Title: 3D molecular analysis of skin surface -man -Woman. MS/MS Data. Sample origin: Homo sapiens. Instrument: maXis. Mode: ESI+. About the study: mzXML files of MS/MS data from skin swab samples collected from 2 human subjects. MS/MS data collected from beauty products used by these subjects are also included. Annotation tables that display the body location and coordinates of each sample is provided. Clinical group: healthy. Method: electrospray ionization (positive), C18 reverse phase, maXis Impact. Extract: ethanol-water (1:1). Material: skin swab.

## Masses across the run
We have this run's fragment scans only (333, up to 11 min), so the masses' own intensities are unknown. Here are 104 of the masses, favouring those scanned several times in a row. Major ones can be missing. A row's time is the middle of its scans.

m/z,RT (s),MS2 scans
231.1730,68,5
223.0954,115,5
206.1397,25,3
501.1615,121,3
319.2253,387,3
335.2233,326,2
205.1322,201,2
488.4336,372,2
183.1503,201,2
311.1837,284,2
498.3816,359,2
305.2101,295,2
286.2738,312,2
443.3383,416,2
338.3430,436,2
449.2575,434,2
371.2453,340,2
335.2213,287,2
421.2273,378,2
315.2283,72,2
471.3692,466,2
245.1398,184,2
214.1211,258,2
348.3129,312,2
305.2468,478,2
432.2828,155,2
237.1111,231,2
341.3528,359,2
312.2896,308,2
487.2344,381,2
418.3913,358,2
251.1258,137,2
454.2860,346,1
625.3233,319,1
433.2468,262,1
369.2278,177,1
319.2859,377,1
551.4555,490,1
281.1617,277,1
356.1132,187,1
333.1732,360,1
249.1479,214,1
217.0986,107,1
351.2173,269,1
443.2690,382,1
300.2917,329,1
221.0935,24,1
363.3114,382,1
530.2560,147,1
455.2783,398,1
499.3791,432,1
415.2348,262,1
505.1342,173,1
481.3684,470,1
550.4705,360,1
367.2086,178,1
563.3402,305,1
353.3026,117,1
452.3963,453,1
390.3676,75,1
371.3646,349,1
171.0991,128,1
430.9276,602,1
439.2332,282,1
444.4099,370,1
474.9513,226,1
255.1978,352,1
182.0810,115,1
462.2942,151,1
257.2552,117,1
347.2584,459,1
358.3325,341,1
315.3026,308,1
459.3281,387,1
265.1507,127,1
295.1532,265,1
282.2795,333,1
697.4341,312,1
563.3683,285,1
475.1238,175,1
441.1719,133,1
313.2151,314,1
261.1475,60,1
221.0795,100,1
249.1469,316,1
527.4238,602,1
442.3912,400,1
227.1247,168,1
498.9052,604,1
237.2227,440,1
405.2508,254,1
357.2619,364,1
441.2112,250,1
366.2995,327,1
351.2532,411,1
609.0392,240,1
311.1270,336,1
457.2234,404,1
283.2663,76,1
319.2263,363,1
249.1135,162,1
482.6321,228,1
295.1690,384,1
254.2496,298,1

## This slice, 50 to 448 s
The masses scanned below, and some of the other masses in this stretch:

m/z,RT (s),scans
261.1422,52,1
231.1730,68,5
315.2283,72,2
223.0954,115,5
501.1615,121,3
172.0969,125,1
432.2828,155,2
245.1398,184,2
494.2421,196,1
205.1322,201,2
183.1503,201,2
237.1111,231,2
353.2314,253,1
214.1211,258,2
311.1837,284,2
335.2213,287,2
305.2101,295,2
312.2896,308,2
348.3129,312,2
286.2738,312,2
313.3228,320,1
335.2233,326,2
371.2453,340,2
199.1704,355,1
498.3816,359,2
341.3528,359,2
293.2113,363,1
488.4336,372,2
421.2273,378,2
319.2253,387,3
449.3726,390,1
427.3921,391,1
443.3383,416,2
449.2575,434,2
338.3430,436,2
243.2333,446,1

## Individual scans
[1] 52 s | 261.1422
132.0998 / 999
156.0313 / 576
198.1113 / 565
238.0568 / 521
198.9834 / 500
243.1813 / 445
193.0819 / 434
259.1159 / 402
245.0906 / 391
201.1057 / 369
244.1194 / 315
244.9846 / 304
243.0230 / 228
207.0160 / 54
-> Tentative composition C11H21N2O5+. This scan alone may not settle the call. Some main peaks are unassigned, so the spectrum may be mixed.

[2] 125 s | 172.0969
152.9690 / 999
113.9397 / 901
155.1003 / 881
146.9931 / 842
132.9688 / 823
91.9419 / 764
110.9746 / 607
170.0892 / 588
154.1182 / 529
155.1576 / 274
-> Tentative composition C8H14NO3+. Some main peaks are unassigned, so the spectrum may be mixed.

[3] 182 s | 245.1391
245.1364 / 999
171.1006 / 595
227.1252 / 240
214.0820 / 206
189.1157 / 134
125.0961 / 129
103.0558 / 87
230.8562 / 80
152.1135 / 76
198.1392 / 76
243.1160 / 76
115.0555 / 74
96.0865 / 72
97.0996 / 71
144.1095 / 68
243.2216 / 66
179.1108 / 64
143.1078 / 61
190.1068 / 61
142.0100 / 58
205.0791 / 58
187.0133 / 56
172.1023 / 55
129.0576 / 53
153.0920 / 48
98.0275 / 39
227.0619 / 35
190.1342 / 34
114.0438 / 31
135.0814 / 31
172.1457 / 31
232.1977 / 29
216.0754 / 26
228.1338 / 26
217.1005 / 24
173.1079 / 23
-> Probably MG 9:1;O2, C12H22O6, as [M+H-H2O]+.

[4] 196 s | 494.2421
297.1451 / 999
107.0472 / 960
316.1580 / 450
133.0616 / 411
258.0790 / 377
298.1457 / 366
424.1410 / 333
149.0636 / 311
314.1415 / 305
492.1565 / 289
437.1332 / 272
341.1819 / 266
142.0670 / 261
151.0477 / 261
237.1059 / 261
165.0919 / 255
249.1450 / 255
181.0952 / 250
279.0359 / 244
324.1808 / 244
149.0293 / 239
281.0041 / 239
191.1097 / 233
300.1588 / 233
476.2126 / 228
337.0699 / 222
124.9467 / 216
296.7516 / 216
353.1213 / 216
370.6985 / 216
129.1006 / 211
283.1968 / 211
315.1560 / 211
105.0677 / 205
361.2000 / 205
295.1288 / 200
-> Tentative composition C25H36NO9+. Some main peaks are unassigned, so the spectrum may be mixed.

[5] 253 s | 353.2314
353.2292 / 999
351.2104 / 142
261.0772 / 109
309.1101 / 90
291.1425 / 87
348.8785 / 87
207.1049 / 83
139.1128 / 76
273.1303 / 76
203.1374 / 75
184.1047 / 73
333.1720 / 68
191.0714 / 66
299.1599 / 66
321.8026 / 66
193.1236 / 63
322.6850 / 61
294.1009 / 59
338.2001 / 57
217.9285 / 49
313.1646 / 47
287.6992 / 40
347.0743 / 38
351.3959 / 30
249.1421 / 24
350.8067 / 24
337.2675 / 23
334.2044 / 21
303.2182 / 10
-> Tentative composition C20H33O5+. This scan alone may not settle the call.

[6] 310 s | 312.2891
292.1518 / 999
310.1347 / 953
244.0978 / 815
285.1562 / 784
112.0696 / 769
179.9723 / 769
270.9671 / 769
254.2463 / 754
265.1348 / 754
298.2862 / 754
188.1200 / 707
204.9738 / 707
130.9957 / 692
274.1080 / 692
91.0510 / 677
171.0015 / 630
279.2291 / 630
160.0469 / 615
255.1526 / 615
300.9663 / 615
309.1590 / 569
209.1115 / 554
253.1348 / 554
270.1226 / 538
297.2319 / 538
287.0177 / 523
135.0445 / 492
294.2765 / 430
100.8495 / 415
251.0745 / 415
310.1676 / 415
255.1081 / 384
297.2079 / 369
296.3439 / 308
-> Tentative composition C19H38NO2+. This ion alone may not settle the call. Some main peaks are unassigned, so the spectrum may be mixed.

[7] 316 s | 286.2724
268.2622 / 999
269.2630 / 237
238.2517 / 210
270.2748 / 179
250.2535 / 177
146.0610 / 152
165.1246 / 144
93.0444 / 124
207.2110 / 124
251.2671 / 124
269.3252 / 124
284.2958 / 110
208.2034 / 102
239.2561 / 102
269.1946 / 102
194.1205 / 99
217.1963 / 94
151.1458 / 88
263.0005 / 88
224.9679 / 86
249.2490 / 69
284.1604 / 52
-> Composition C17H36NO2+; not identified further.
Peaks: 268.2622 = C17H34NO+ (loss of H2O); 250.2535 = C17H32N+ (loss of 2 H2O); 238.2517 = C16H32N+ (loss of CH4O2); 207.2110 = C15H27+

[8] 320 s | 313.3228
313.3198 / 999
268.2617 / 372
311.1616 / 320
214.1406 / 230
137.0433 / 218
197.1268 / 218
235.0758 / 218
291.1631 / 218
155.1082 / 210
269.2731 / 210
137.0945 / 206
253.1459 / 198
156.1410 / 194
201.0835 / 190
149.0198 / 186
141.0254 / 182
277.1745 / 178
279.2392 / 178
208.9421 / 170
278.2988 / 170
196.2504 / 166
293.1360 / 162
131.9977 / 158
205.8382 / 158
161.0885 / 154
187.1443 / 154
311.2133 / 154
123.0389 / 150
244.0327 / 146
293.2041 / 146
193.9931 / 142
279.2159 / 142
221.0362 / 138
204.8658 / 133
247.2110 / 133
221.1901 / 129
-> Tentative composition C19H41N2O+. This scan alone may not settle the call. Some main peaks are unassigned, so the spectrum may be mixed.

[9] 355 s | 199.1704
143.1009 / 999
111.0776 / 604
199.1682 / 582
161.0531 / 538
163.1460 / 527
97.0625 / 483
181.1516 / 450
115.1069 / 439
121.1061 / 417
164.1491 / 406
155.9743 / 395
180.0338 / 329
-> Composition C12H23O2+; not identified further. This scan alone may not settle the call. Some main peaks are unassigned, so the spectrum may be mixed.

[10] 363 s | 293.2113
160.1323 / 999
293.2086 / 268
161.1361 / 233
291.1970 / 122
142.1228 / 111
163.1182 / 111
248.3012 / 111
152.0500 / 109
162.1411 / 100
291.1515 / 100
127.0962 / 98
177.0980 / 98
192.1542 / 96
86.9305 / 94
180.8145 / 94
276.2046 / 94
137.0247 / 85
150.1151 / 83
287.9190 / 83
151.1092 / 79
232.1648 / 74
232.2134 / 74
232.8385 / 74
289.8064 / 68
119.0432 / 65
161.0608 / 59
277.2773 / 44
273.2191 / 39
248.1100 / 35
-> Tentative composition C18H29O3+. This scan alone may not settle the call. Some main peaks are unassigned, so the spectrum may be mixed.

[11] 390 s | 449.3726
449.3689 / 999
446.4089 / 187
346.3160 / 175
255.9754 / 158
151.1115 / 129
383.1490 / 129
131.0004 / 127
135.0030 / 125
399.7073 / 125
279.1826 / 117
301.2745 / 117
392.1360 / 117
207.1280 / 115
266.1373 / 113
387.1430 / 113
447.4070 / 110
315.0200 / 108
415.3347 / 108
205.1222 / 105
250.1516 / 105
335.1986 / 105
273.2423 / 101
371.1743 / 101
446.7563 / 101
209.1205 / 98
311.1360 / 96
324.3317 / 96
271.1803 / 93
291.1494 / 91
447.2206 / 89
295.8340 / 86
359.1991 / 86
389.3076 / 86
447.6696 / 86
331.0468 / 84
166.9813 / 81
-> Composition C25H50N2NaO3+; not identified further. This ion alone may not settle the call.

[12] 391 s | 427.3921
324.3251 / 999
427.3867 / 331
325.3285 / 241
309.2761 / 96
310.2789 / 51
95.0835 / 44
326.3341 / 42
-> [M+H]+ of C25H50N2O3; a weak lead is carboxymethyl-dimethyl-[3-(octadecanoylamino)propyl]azanium, CCCCCCCCCCCCCCCCCC(=O)NCCC[N+](C)(C)CC(=O)[O-] or something close to it.
Peaks: 427.3867 = C25H51N2O3+ precursor; 324.3251 = C21H42NO+; 309.2761 = C20H37O2+

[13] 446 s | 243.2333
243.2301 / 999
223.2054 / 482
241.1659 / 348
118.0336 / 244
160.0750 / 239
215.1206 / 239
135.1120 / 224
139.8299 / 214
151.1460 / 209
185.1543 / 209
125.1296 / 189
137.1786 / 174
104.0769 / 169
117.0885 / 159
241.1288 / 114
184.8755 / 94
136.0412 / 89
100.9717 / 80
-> Tentative composition C15H31O2+. This scan alone may not settle the call. Some main peaks are unassigned, so the spectrum may be mixed.

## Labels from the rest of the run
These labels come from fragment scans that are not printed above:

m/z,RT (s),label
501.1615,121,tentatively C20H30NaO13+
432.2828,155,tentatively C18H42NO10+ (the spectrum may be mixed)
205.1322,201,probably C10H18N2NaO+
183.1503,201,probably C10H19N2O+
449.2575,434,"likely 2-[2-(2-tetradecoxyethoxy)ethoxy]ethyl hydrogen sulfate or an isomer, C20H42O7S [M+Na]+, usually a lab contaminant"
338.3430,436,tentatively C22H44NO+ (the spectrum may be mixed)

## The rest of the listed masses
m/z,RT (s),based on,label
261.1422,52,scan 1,tentatively C11H21N2O5+ (the spectrum may be mixed)
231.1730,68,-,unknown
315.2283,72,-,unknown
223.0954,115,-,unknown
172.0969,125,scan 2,tentatively C8H14NO3+ (the spectrum may be mixed)
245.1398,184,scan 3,"likely MG 9:1;O2, C12H22O6 [M+H-H2O]+"
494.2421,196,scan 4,tentatively C25H36NO9+ (the spectrum may be mixed)
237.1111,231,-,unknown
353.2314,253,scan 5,tentatively C20H33O5+
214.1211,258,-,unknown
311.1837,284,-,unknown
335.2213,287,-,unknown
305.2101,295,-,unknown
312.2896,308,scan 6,tentatively C19H38NO2+ (the spectrum may be mixed)
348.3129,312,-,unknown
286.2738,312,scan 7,C17H36NO2+
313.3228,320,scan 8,tentatively C19H41N2O+ (the spectrum may be mixed)
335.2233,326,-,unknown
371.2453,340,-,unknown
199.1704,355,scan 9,probably C12H23O2+ (the spectrum may be mixed)
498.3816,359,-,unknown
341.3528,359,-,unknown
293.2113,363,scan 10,tentatively C18H29O3+ (the spectrum may be mixed)
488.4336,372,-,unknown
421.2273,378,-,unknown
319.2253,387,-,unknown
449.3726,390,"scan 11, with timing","probably [M+Na]+ of the molecule that gives 427.3921 (C25H50N2O3), usually a lab contaminant"
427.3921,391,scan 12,"tentatively carboxymethyl-dimethyl-[3-(octadecanoylamino)propyl]azanium or an isomer, C25H50N2O3 [M+H]+, usually a lab contaminant"
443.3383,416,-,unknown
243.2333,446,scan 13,tentatively C15H31O2+ (the spectrum may be mixed)

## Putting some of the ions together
- At 391 s, 2 masses probably come from one molecule, tentatively carboxymethyl-dimethyl-[3-(octadecanoylamino)propyl]azanium or an isomer (C25H50N2O3), usually a lab contaminant: 427.3921 [M+H]+ and 449.3726 [M+Na]+.